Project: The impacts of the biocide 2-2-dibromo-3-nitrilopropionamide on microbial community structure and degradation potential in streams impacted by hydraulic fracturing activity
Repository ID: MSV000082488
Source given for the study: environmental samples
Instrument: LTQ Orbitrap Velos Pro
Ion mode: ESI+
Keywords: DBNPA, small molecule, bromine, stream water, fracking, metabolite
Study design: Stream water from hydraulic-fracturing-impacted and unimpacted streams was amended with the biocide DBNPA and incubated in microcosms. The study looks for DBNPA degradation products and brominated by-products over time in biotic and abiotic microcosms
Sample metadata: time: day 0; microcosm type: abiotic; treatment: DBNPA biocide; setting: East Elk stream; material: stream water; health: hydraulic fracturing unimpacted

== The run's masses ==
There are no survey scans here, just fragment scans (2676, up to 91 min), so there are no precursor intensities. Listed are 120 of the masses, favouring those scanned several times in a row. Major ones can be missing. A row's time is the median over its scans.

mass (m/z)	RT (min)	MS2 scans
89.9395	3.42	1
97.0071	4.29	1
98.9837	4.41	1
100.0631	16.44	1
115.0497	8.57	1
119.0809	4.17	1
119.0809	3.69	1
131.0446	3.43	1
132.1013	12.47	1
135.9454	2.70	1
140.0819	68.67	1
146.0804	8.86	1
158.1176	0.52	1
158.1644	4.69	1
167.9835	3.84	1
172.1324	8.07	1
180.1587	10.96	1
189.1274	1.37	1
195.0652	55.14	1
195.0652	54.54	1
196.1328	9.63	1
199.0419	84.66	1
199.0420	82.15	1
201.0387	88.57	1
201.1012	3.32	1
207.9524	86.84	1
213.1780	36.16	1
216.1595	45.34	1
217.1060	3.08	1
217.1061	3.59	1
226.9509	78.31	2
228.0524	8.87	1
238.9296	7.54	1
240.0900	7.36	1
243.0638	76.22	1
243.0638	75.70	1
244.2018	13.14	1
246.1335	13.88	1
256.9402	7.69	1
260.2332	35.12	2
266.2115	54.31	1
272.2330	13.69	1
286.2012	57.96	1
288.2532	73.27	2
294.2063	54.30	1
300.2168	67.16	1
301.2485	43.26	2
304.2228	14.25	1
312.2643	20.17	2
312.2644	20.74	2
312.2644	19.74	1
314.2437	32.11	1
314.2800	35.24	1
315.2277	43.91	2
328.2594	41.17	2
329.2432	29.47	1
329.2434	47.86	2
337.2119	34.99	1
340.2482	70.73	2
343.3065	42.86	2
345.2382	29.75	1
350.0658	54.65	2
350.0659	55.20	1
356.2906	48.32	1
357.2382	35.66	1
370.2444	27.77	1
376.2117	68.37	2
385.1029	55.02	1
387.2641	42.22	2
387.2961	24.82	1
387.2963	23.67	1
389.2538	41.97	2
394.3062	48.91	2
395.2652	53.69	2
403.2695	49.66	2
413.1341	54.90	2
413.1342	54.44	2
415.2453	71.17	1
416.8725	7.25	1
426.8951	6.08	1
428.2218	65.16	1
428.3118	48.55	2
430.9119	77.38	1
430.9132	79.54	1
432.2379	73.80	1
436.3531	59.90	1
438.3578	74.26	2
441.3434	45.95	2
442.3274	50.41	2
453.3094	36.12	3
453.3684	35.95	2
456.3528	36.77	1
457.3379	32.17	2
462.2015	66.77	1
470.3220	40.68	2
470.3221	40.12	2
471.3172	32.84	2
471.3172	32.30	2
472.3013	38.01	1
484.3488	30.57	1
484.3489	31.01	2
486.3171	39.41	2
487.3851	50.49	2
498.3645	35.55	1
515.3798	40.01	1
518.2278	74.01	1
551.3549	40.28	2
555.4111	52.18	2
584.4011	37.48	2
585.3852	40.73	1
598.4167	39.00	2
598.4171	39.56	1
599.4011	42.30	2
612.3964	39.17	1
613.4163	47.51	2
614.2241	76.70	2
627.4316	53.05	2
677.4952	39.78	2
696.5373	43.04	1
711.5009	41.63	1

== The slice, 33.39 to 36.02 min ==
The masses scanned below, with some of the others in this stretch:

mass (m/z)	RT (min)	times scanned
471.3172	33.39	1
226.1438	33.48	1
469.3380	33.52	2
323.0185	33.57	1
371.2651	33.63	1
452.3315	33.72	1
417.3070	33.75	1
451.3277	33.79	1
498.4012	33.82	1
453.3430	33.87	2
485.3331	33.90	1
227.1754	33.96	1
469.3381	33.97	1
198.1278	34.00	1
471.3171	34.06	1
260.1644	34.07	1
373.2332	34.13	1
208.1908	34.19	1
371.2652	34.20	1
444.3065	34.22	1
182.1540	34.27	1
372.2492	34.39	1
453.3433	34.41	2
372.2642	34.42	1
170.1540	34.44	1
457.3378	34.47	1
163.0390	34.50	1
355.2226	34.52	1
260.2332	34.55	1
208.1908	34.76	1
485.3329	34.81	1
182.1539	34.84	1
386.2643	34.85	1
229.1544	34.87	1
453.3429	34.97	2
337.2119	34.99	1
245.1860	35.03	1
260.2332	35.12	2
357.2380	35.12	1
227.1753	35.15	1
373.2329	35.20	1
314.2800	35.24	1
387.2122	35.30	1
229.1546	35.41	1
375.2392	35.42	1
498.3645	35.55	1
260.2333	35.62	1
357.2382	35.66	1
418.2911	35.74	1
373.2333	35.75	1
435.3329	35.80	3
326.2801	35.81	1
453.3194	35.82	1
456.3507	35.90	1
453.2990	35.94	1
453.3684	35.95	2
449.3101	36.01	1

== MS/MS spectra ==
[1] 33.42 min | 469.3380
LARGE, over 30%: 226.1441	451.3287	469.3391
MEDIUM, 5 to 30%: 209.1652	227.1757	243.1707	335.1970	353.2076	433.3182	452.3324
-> C24H45N4O5+; most likely C24H44N4O5 as [M+H]+. No structure assigned. Confidence 0.82.
Assigned peaks: m/z 209.1652 C12H21N2O+; m/z 226.1441 C12H20NO3+; m/z 227.1757 C12H23N2O2+; m/z 243.1707 C12H23N2O3+; m/z 353.2076 C18H29N2O5+ (C6H16N2 lost); m/z 433.3182 C24H41N4O3+ (2 H2O lost); m/z 451.3287 C24H43N4O4+ (H2O lost); m/z 469.3391 precursor
Structure candidates for C24H44N4O5 [M+H]+, most likely first: O=C1CCCCC(=O)NCCCCCCNC(=O)CC(O)CCC(=O)NCCCCCCN1 (in silico), p=9%; O=C1CCCCC(=O)NCCCCCCNC(=O)C(O)CCCC(=O)NCCCCCCN1 (in silico), p=3%; O=C1CCCCC(=O)NCCCCC(O)CNC(=O)CCCCC(=O)NCCCCCCN1 (in silico), p=3%; none of these, p=85%

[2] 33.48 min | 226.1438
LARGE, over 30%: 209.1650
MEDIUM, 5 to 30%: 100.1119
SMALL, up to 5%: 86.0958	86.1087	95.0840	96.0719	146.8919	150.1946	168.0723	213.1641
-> Best ion formula, uncertain: C12H20NO3+. Much of the strong signal is not assigned to this ion.

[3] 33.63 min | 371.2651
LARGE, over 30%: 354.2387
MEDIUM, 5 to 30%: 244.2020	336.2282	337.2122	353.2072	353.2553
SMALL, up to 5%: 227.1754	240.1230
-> [M+H]+ of C18H34N4O4; a weak lead is N'-[6-[(6-amino-6-oxohexanoyl)amino]hexyl]hexanediamide, NC(=O)CCCCC(=O)NCCCCCCNC(=O)CCCCC(N)=O or something close to it. Confidence 0.50.
Assigned peaks: m/z 244.2020 C12H26N3O2+ (C6H9NO2 lost); m/z 336.2282 C18H30N3O3+ (H2O + NH3 lost); m/z 353.2553 C18H33N4O3+ (H2O lost); m/z 354.2387 C18H32N3O4+ (NH3 lost)
Structure candidates for C18H34N4O4 [M+H]+, most likely first: N'-[6-[(6-amino-6-oxohexanoyl)amino]hexyl]hexanediamide, NC(=O)CCCCC(=O)NCCCCCCNC(=O)CCCCC(N)=O, p=23%; none of these, p=77%

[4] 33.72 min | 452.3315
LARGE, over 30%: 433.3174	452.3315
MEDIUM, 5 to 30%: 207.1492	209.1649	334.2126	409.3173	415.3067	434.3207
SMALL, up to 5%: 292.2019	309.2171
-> C24H43N4O4+; most likely C24H42N4O4 as [M+H]+. No structure assigned. What was isolated is the M+1 isotope of that ion. Confidence 0.79.

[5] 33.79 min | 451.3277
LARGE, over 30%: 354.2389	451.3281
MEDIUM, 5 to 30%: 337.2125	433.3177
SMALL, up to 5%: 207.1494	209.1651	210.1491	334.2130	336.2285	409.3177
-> Best ion formula, uncertain: C24H43N4O4+. Confidence 0.61.
Assigned peaks: m/z 337.2125 C18H29N2O4+ (C6H14N2 lost); m/z 354.2389 C18H32N3O4+ (C6H11N lost); m/z 433.3177 C24H41N4O3+ (H2O lost); m/z 451.3281 precursor
Structure candidates for C24H42N4O4 [M+H]+, most likely first: O=C1CCCCC(=O)NCCCCCCNC(=O)CCCCC(=O)NCCCCC=CN1 (in silico), p=12%; none of these, p=88%

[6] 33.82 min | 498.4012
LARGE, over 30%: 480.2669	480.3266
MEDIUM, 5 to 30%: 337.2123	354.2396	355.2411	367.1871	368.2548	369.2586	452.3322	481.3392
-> Ion formula C26H52N5O4+; adduct and structure open. This scan alone may not settle the call. Much of the strong signal is not assigned to this ion.

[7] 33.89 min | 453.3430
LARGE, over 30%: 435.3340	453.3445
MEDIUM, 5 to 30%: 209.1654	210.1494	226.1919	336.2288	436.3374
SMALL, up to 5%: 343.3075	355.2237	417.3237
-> [M+H]+ of C24H44N4O4; best candidate, uncertain: O=C1CCCCC(=O)NCCCCCCNC(=O)CCCCC(=O)NCCCCCCN1. Confidence 0.65. Likely class: Lactams.
Assigned peaks: m/z 209.1654 C12H21N2O+; m/z 210.1494 C12H20NO2+; m/z 226.1919 C12H24N3O+; m/z 336.2288 C18H30N3O3+ (C6H15NO lost); m/z 417.3237 C24H41N4O2+ (2 H2O lost); m/z 435.3340 C24H43N4O3+ (H2O lost); m/z 453.3445 precursor
Structure candidates for C24H44N4O4 [M+H]+, most likely first: O=C1CCCCC(=O)NCCCCCCNC(=O)CCCCC(=O)NCCCCCCN1, p=65%; O=C1CCCCCNC(=O)CCCCCNC(=O)CCCCCNC(=O)CCCCCN1, p=8%; none of these, p=27%

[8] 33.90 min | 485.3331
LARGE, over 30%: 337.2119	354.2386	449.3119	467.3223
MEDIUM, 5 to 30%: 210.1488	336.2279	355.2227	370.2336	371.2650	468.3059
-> C24H45N4O6+; most likely C24H44N4O6 as [M+H]+. No structure assigned. Confidence 0.94.
Assigned peaks: m/z 210.1488 C12H20NO2+; m/z 336.2279 C18H30N3O3+ (C6H15NO3 lost); m/z 337.2119 C18H29N2O4+ (C6H16N2O2 lost); m/z 354.2386 C18H32N3O4+ (C6H13NO2 lost); m/z 355.2227 C18H31N2O5+ (C6H14N2O lost); m/z 370.2336 C18H32N3O5+ (C6H13NO lost); m/z 371.2650 C18H35N4O4+ (C6H10O2 lost); m/z 449.3119 C24H41N4O4+ (2 H2O lost); m/z 467.3223 C24H43N4O5+ (H2O lost); m/z 468.3059 C24H42N3O6+ (NH3 lost)

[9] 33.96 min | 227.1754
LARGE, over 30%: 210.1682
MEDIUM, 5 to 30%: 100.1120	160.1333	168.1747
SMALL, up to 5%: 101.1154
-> Best ion formula, uncertain: C12H23N2O2+. Possibly formed in the source. Much of the strong signal is not assigned to this ion.

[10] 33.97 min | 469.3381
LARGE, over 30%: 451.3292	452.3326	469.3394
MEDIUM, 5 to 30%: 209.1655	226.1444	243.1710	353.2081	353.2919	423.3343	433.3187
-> C24H45N4O5+; most likely C24H44N4O5 as [M+H]+. No structure assigned. Confidence 0.80.
Assigned peaks: m/z 209.1655 C12H21N2O+; m/z 226.1444 C12H20NO3+; m/z 243.1710 C12H23N2O3+; m/z 353.2081 C18H29N2O5+ (C6H16N2 lost); m/z 353.2919 C19H37N4O2+ (C5H8O3 lost); m/z 423.3343 C23H43N4O3+ (CH2O2 lost); m/z 433.3187 C24H41N4O3+ (2 H2O lost); m/z 451.3292 C24H43N4O4+ (H2O lost); m/z 469.3394 precursor
Structure candidates for C24H44N4O5 [M+H]+, most likely first: O=C1CCCCC(=O)NCCCCCCNC(=O)CC(O)CCC(=O)NCCCCCCN1 (in silico), p=9%; O=C1CCCCC(=O)NCCCCCCNC(=O)C(O)CCCC(=O)NCCCCCCN1 (in silico), p=3%; O=C1CCCCC(=O)NCCCCC(O)CNC(=O)CCCCC(=O)NCCCCCCN1 (in silico), p=3%; none of these, p=85%

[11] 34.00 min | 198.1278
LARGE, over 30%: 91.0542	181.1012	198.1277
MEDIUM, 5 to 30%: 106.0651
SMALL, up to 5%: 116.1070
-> [M+H]+ of C14H15N; a weak lead is Dibenzylamine, c1ccc(CNCc2ccccc2)cc1 or something close to it. Confidence 0.64. Likely class: Benzene and substituted derivatives.
Assigned peaks: m/z 91.0542 C7H7+ (C7H9N lost); m/z 106.0651 C7H8N+ (C7H8 lost); m/z 181.1012 C14H13+ (NH3 lost); m/z 198.1277 precursor
Structure candidates for C14H15N [M+H]+, most likely first: Dibenzylamine, c1ccc(CNCc2ccccc2)cc1, p=40%; none of these, p=60%

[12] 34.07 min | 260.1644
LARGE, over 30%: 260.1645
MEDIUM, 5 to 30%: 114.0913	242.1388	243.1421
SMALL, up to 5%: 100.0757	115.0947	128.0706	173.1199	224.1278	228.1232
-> Best ion formula, uncertain: C16H22NO2+.

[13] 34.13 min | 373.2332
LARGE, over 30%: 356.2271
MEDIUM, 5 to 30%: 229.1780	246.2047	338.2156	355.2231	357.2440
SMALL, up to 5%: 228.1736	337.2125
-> Best ion formula, uncertain: C18H33N2O6+.

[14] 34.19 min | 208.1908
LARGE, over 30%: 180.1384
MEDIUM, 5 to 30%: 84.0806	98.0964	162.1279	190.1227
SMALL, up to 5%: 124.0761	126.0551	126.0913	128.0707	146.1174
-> Formula: undetermined. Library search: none.

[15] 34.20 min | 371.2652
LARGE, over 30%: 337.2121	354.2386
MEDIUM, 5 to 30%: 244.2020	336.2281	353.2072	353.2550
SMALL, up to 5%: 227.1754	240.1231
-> [M+H]+ of C18H34N4O4; a weak lead is N'-[6-[(6-amino-6-oxohexanoyl)amino]hexyl]hexanediamide, NC(=O)CCCCC(=O)NCCCCCCNC(=O)CCCCC(N)=O or something close to it. Confidence 0.50.
Assigned peaks: m/z 244.2020 C12H26N3O2+ (C6H9NO2 lost); m/z 336.2281 C18H30N3O3+ (H2O + NH3 lost); m/z 353.2550 C18H33N4O3+ (H2O lost); m/z 354.2386 C18H32N3O4+ (NH3 lost)
Structure candidates for C18H34N4O4 [M+H]+, most likely first: N'-[6-[(6-amino-6-oxohexanoyl)amino]hexyl]hexanediamide, NC(=O)CCCCC(=O)NCCCCCCNC(=O)CCCCC(N)=O, p=23%; none of these, p=77%

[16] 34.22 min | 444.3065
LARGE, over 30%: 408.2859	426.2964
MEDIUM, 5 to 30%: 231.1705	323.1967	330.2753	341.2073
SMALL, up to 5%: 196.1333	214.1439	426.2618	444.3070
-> C22H42N3O6+; most likely C22H41N3O6 as [M+H]+. No structure assigned. Confidence 0.93.
Assigned peaks: m/z 214.1439 C11H20NO3+; m/z 231.1705 C11H23N2O3+; m/z 330.2753 C17H36N3O3+ (C5H6O3 lost); m/z 341.2073 C17H29N2O5+ (C5H13NO lost); m/z 408.2859 C22H38N3O4+ (2 H2O lost); m/z 426.2964 C22H40N3O5+ (H2O lost); m/z 444.3070 precursor

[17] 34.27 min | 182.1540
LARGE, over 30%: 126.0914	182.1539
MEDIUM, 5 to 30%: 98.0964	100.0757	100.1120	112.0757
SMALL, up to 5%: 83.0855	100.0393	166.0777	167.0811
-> C11H20NO+; most likely C11H19NO as [M+H]+. No structure assigned. Confidence 0.90.
Assigned peaks: m/z 83.0855 C6H11+ (C5H9NO lost); m/z 98.0964 C6H12N+ (C5H8O lost); m/z 100.0757 C5H10NO+ (C6H10 lost); m/z 100.1120 C6H14N+ (C5H6O lost); m/z 112.0757 C6H10NO+ (C5H10 lost); m/z 126.0914 C7H12NO+ (C4H8 lost); m/z 182.1539 precursor

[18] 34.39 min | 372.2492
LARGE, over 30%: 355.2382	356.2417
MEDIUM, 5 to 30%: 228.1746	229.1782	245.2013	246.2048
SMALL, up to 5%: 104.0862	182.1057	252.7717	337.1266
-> Ion formula C18H34N3O5+; adduct and structure open. This scan alone may not settle the call. Much of the strong signal is not assigned to this ion.

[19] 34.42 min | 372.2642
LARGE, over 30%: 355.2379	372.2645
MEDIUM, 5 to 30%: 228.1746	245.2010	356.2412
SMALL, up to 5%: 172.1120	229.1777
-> C22H34N3O2+; most likely C22H33N3O2 as [M+H]+. No structure assigned. Confidence 0.83.
Assigned peaks: m/z 228.1746 C16H22N+ (C6H12N2O2 lost); m/z 245.2010 C16H25N2+ (C6H9NO2 lost); m/z 355.2379 C22H31N2O2+ (NH3 lost); m/z 372.2645 precursor

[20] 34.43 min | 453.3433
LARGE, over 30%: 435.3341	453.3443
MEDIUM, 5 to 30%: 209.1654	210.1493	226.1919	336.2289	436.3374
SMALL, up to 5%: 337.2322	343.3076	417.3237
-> [M+H]+ of C24H44N4O4; best candidate, uncertain: O=C1CCCCC(=O)NCCCCCCNC(=O)CCCCC(=O)NCCCCCCN1. Confidence 0.65. Likely class: Lactams.
Assigned peaks: m/z 209.1654 C12H21N2O+; m/z 210.1493 C12H20NO2+; m/z 226.1919 C12H24N3O+; m/z 336.2289 C18H30N3O3+ (C6H15NO lost); m/z 417.3237 C24H41N4O2+ (2 H2O lost); m/z 435.3341 C24H43N4O3+ (H2O lost); m/z 453.3443 precursor
Structure candidates for C24H44N4O4 [M+H]+, most likely first: O=C1CCCCC(=O)NCCCCCCNC(=O)CCCCC(=O)NCCCCCCN1, p=65%; O=C1CCCCCNC(=O)CCCCCNC(=O)CCCCCNC(=O)CCCCCN1, p=8%; none of these, p=27%

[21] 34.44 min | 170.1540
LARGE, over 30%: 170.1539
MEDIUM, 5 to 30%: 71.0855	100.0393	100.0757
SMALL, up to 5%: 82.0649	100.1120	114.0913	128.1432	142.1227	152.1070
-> C10H20NO+; most likely C10H19NO as [M+H]+. No structure assigned. Confidence 0.95.
Assigned peaks: m/z 71.0855 C5H11+ (C5H9NO lost); m/z 100.0757 C5H10NO+ (C5H10 lost); m/z 142.1227 C8H16NO+ (C2H4 lost); m/z 170.1539 precursor

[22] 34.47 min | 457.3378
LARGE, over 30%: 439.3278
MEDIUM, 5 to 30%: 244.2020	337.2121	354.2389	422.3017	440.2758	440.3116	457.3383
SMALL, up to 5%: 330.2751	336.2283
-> C23H45N4O5+; most likely C23H44N4O5 as [M+H]+. No structure assigned. Confidence 0.88.
Assigned peaks: m/z 244.2020 C12H26N3O2+; m/z 330.2751 C17H36N3O3+ (C6H9NO2 lost); m/z 354.2389 C18H32N3O4+ (C5H13NO lost); m/z 422.3017 C23H40N3O4+ (H2O + NH3 lost); m/z 439.3278 C23H43N4O4+ (H2O lost); m/z 440.3116 C23H42N3O5+ (NH3 lost); m/z 457.3383 precursor

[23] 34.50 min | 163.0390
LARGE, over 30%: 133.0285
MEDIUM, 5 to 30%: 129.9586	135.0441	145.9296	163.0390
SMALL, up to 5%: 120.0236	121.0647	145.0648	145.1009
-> Precursor loses CO to 135.0441, CH2O to 133.0285. Formula candidates: C9H7O3+, score 0.51. If right, neutral C9H6O3, [M+H]+. Under C9H7O3+: peaks explained: 135.0441 C8H7O2+, 133.0285 C8H5O2+. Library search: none.

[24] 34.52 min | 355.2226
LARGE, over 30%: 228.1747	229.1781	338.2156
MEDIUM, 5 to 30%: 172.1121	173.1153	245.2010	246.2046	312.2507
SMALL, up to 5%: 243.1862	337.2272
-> Best ion formula, uncertain: C18H31N2O5+. This ion alone may not settle the call.

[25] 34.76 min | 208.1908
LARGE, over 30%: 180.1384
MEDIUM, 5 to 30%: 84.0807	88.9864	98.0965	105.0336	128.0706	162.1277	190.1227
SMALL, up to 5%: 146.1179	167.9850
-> Formula: undetermined. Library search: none.

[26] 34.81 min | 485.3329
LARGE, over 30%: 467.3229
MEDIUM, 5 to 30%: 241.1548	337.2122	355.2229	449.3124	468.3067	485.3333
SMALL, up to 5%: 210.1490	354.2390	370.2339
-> C24H45N4O6+; most likely C24H44N4O6 as [M+H]+. No structure assigned. Confidence 0.94.
Assigned peaks: m/z 210.1490 C12H20NO2+; m/z 241.1548 C12H21N2O3+; m/z 337.2122 C18H29N2O4+ (C6H16N2O2 lost); m/z 354.2390 C18H32N3O4+ (C6H13NO2 lost); m/z 355.2229 C18H31N2O5+ (C6H14N2O lost); m/z 370.2339 C18H32N3O5+ (C6H13NO lost); m/z 449.3124 C24H41N4O4+ (2 H2O lost); m/z 467.3229 C24H43N4O5+ (H2O lost); m/z 468.3067 C24H42N3O6+ (NH3 lost); m/z 485.3333 precursor

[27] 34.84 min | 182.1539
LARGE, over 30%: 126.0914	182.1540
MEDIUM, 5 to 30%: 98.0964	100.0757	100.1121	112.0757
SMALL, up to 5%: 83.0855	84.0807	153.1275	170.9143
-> C11H20NO+; most likely C11H19NO as [M+H]+. No structure assigned. Confidence 0.91.
Assigned peaks: m/z 83.0855 C6H11+ (C5H9NO lost); m/z 98.0964 C6H12N+ (C5H8O lost); m/z 100.0757 C5H10NO+ (C6H10 lost); m/z 100.1121 C6H14N+ (C5H6O lost); m/z 112.0757 C6H10NO+ (C5H10 lost); m/z 126.0914 C7H12NO+ (C4H8 lost); m/z 153.1275 C10H17O+ (CH3N lost); m/z 182.1540 precursor

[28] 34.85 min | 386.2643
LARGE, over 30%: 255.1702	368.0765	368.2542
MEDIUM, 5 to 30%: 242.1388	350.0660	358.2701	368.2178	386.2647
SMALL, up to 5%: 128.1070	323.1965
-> C19H36N3O5+; most likely C19H35N3O5 as [M+H]+. No structure assigned. Confidence 0.99.
Assigned peaks: m/z 242.1388 C12H20NO4+ (C7H16N2O lost); m/z 255.1702 C13H23N2O3+ (C6H13NO2 lost); m/z 323.1965 C17H27N2O4+; m/z 358.2701 C18H36N3O4+ (CO lost); m/z 368.2542 C19H34N3O4+ (H2O lost); m/z 386.2647 precursor

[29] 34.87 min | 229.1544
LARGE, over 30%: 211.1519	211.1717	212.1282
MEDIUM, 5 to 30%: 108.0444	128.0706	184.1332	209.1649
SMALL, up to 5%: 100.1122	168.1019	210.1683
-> Ion formula C11H21N2O3+; adduct and structure open. Confidence 0.94.
Assigned peaks: m/z 100.1122 C6H14N+ (C5H7NO3 lost); m/z 108.0444 C6H6NO+; m/z 128.0706 C6H10NO2+ (C5H11NO lost); m/z 184.1332 C10H18NO2+ (CH3NO lost); m/z 212.1282 C11H18NO3+ (NH3 lost)

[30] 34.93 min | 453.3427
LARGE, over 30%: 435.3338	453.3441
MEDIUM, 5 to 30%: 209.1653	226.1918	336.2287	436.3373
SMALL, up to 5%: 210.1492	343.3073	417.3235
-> [M+H]+ of C24H44N4O4; best candidate, uncertain: O=C1CCCCC(=O)NCCCCCCNC(=O)CCCCC(=O)NCCCCCCN1. Confidence 0.65. Likely class: Lactams.
Assigned peaks: m/z 209.1653 C12H21N2O+; m/z 210.1492 C12H20NO2+; m/z 226.1918 C12H24N3O+; m/z 336.2287 C18H30N3O3+ (C6H15NO lost); m/z 435.3338 C24H43N4O3+ (H2O lost); m/z 453.3441 precursor
Structure candidates for C24H44N4O4 [M+H]+, most likely first: O=C1CCCCC(=O)NCCCCCCNC(=O)CCCCC(=O)NCCCCCCN1, p=65%; O=C1CCCCCNC(=O)CCCCCNC(=O)CCCCCNC(=O)CCCCCN1, p=8%; none of these, p=27%

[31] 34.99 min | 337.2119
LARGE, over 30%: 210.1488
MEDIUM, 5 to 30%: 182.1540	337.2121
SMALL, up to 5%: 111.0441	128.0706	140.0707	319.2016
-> C18H29N2O4+; most likely C18H28N2O4 as [M+H]+. No structure assigned. Confidence 0.74.
Assigned peaks: m/z 111.0441 C6H7O2+; m/z 182.1540 C11H20NO+ (C7H9NO3 lost); m/z 210.1488 C12H20NO2+ (C6H9NO2 lost); m/z 337.2121 precursor

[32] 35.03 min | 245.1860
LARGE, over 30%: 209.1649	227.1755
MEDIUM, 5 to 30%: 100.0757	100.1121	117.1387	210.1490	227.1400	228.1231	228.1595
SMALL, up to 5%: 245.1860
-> C12H25N2O3+; most likely C12H24N2O3 as [M+H]+. No structure assigned. Confidence 0.95.
Assigned peaks: m/z 100.0757 C5H10NO+ (C7H15NO2 lost); m/z 100.1121 C6H14N+ (C6H11NO3 lost); m/z 117.1387 C6H17N2+ (C6H8O3 lost); m/z 209.1649 C12H21N2O+ (2 H2O lost); m/z 210.1490 C12H20NO2+ (H2O + NH3 lost); m/z 227.1755 C12H23N2O2+ (H2O lost); m/z 228.1595 C12H22NO3+ (NH3 lost); m/z 245.1860 precursor
Structure candidates for C12H24N2O3 [M+H]+, most likely first: 6-(6-aminohexylamino)-6-oxohexanoic acid, NCCCCCCNC(=O)CCCCC(=O)O (in silico), p=14%; none of these, p=86%

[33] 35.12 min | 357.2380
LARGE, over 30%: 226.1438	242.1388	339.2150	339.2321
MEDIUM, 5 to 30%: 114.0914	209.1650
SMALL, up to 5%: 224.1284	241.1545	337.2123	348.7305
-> C18H33N2O5+; most likely C18H32N2O5 as [M+H]+. No structure assigned. Confidence 0.93.
Assigned peaks: m/z 114.0914 C6H12NO+; m/z 209.1650 C12H21N2O+ (C6H12O4 lost); m/z 224.1284 C12H18NO3+ (C6H15NO2 lost); m/z 226.1438 C12H20NO3+ (C6H13NO2 lost); m/z 242.1388 C12H20NO4+ (C6H13NO lost)

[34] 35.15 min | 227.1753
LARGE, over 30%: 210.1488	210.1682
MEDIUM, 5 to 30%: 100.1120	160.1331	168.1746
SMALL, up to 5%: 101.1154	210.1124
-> Precursor loses NH3 to 210.1488. By mass alone: 168.1746 C11H22N+, 100.1120 C6H14N+. Formula: undetermined. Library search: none.

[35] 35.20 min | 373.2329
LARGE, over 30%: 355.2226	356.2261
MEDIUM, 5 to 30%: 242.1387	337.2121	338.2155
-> C18H33N2O6+; most likely C18H32N2O6 as [M+H]+. No structure assigned. Confidence 0.97.
Assigned peaks: m/z 242.1387 C12H20NO4+ (C6H13NO2 lost); m/z 337.2121 C18H29N2O4+ (2 H2O lost); m/z 355.2226 C18H31N2O5+ (H2O lost)
Structure candidates for C18H32N2O6 [M+H]+, most likely first: O=C(O)CCCCC(=O)NCCCCCCNC(=O)CCCCC(=O)O, p=23%; O=C(O)CCCCCNC(=O)CCCCCNC(=O)CCCCC(=O)O (in silico), p=13%; none of these, p=64%

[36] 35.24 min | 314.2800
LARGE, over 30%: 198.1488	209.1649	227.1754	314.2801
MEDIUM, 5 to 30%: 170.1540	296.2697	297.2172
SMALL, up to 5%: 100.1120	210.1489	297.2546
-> C17H36N3O2+; most likely C17H35N3O2 as [M+H]+. No structure assigned. Confidence 0.86.
Assigned peaks: m/z 100.1120 C6H14N+; m/z 170.1540 C10H20NO+ (C7H16N2O lost); m/z 198.1488 C11H20NO2+ (C6H16N2 lost); m/z 227.1754 C12H23N2O2+ (C5H13N lost); m/z 296.2697 C17H34N3O+ (H2O lost); m/z 314.2801 precursor
Structure candidates for C17H35N3O2 [M+H]+, most likely first: CCCCCNC(=O)CCCCC(=O)NCCCCCCN (in silico), p=19%; none of these, p=81%

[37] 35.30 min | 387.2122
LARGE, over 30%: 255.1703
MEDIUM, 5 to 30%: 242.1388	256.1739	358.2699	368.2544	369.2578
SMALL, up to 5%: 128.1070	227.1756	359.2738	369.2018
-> Precursor loses C5H8O4 to 255.1703. Formula candidates: C18H31N2O7+, score 0.67. If right, neutral C18H30N2O7, [M+H]+. Under C18H31N2O7+: assigned ions: 255.1703 C13H23N2O3+, 242.1388 C12H20NO4+. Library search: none.

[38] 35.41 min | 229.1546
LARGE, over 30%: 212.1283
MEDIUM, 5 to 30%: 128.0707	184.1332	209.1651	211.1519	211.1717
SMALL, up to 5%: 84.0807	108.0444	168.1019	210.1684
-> Ion formula C11H21N2O3+; adduct and structure open. Confidence 0.94.
Assigned peaks: m/z 128.0707 C6H10NO2+ (C5H11NO lost); m/z 184.1332 C10H18NO2+ (CH3NO lost); m/z 212.1283 C11H18NO3+ (NH3 lost)

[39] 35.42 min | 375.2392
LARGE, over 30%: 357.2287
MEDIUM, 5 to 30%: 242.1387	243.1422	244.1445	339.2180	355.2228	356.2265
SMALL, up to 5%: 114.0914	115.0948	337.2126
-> Precursor loses H2O to 357.2287, 2 H2O to 339.2180. Formula candidates: C20H31N4O3+, score 0.53. If right, neutral C20H30N4O3, [M+H]+. Under C20H31N4O3+: fragment formulas: 357.2287 C20H29N4O2+, 339.2180 C20H27N4O+, 244.1445 C14H18N3O+, 114.0914 C6H12NO+. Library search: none.

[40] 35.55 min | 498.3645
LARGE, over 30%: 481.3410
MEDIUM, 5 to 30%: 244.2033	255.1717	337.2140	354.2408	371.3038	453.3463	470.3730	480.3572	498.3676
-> Best ion formula, uncertain: C25H48N5O5+. This ion alone may not settle the call. Confidence 0.85.
Assigned peaks: m/z 255.1717 C13H23N2O3+; m/z 337.2140 C18H29N2O4+ (C7H19N3O lost); m/z 453.3463 C24H45N4O4+ (CH3NO lost); m/z 470.3730 C24H48N5O4+ (CO lost); m/z 480.3572 C25H46N5O4+ (H2O lost); m/z 481.3410 C25H45N4O5+ (NH3 lost); m/z 498.3676 precursor

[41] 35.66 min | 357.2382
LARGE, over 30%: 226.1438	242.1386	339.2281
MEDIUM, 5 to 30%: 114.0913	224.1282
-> C18H33N2O5+; most likely C18H32N2O5 as [M+H]+. No structure assigned. Confidence 0.94.
Assigned peaks: m/z 114.0913 C6H12NO+; m/z 224.1282 C12H18NO3+ (C6H15NO2 lost); m/z 226.1438 C12H20NO3+ (C6H13NO2 lost); m/z 242.1386 C12H20NO4+ (C6H13NO lost); m/z 339.2281 C18H31N2O4+ (H2O lost)

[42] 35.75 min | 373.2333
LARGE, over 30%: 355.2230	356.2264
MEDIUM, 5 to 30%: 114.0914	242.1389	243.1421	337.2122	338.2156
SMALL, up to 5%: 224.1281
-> Best ion formula, uncertain: C18H33N2O6+. Much of the strong signal is not assigned to this ion.

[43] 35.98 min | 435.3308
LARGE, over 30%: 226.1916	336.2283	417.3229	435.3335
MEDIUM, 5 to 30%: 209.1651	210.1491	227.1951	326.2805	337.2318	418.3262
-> Best ion formula, uncertain: C24H43N4O3+. This ion alone may not settle the call. Confidence 0.63.
Assigned peaks: m/z 209.1651 C12H21N2O+; m/z 210.1491 C12H20NO2+; m/z 226.1916 C12H24N3O+; m/z 326.2805 C18H36N3O2+ (C6H7NO lost); m/z 336.2283 C18H30N3O3+ (C6H13N lost); m/z 417.3229 C24H41N4O2+ (H2O lost); m/z 435.3335 precursor

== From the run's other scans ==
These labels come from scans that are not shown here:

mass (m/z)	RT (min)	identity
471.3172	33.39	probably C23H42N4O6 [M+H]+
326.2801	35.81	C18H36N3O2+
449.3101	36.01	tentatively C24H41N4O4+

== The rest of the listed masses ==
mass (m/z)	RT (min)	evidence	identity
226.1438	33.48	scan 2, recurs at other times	tentatively C12H20NO3+ (the spectrum may be mixed) (perhaps background, or a peak's tail)
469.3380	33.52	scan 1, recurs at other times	probably C24H44N4O5 [M+H]+ (perhaps background, or a peak's tail)
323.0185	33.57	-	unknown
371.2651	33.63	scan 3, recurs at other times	tentatively N'-[6-[(6-amino-6-oxohexanoyl)amino]hexyl]hexanediamide or an isomer, C18H34N4O4 [M+H]+, usually a lab contaminant (perhaps background, or a peak's tail)
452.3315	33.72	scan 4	perhaps an isotope peak of C24H43N4O4+
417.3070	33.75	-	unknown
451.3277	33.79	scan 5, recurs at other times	tentatively C24H43N4O4+ (perhaps background, or a peak's tail)
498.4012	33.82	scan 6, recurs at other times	probably C26H52N5O4+ (the spectrum may be mixed) (perhaps background, or a peak's tail)
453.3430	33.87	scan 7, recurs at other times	tentatively O=C1CCCCC(=O)NCCCCCCNC(=O)CCCCC(=O)NCCCCCCN1, C24H44N4O4 [M+H]+, usually a lab contaminant (perhaps background, or a peak's tail)
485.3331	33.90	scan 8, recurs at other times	probably C24H44N4O6 [M+H]+ (perhaps background, or a peak's tail)
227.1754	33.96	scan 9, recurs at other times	tentatively C12H23N2O2+ (the spectrum may be mixed) (perhaps background, or a peak's tail)
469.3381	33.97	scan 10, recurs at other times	probably C24H44N4O5 [M+H]+ (perhaps background, or a peak's tail)
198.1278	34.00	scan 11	tentatively Dibenzylamine or an isomer, C14H15N [M+H]+, usually a lab contaminant
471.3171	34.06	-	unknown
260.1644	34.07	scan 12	tentatively C16H22NO2+
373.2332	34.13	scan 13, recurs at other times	tentatively C18H33N2O6+ (perhaps background, or a peak's tail)
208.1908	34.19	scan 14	unknown
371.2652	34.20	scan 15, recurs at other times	tentatively N'-[6-[(6-amino-6-oxohexanoyl)amino]hexyl]hexanediamide or an isomer, C18H34N4O4 [M+H]+, usually a lab contaminant (perhaps background, or a peak's tail)
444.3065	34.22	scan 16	probably C22H41N3O6 [M+H]+
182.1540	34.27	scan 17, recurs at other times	probably C11H19NO [M+H]+ (perhaps background, or a peak's tail)
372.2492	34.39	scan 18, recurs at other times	probably C18H34N3O5+ (the spectrum may be mixed) (perhaps background, or a peak's tail)
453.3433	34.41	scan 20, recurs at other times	tentatively O=C1CCCCC(=O)NCCCCCCNC(=O)CCCCC(=O)NCCCCCCN1, C24H44N4O4 [M+H]+, usually a lab contaminant (perhaps background, or a peak's tail)
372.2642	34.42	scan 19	probably C22H33N3O2 [M+H]+
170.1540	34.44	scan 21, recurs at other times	probably C10H19NO [M+H]+ (perhaps background, or a peak's tail)
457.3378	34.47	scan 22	probably C23H44N4O5 [M+H]+
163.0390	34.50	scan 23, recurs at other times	unknown (perhaps background, or a peak's tail)
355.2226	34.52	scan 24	tentatively C18H31N2O5+
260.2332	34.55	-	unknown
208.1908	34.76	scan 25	unknown
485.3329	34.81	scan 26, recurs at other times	probably C24H44N4O6 [M+H]+ (perhaps background, or a peak's tail)
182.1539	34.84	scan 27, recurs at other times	probably C11H19NO [M+H]+ (perhaps background, or a peak's tail)
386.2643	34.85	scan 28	probably C19H35N3O5 [M+H]+
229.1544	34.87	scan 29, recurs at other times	C11H21N2O3+ (perhaps background, or a peak's tail)
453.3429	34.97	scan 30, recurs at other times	tentatively O=C1CCCCC(=O)NCCCCCCNC(=O)CCCCC(=O)NCCCCCCN1, C24H44N4O4 [M+H]+, usually a lab contaminant (perhaps background, or a peak's tail)
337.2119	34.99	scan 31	probably C18H28N2O4 [M+H]+
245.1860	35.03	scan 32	probably C12H24N2O3 [M+H]+
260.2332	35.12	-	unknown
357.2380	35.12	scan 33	probably C18H32N2O5 [M+H]+
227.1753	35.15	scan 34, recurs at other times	unknown (perhaps background, or a peak's tail)
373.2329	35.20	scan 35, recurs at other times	probably C18H32N2O6 [M+H]+ (perhaps background, or a peak's tail)
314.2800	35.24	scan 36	probably C17H35N3O2 [M+H]+
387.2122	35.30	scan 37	unknown
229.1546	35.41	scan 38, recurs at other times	C11H21N2O3+ (perhaps background, or a peak's tail)
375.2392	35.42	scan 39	unknown
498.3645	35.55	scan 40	tentatively C25H48N5O5+
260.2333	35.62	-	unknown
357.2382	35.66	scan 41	probably C18H32N2O5 [M+H]+
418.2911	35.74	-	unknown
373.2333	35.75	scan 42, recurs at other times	tentatively C18H33N2O6+ (the spectrum may be mixed) (perhaps background, or a peak's tail)
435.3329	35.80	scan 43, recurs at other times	tentatively C24H43N4O3+ (perhaps background, or a peak's tail)
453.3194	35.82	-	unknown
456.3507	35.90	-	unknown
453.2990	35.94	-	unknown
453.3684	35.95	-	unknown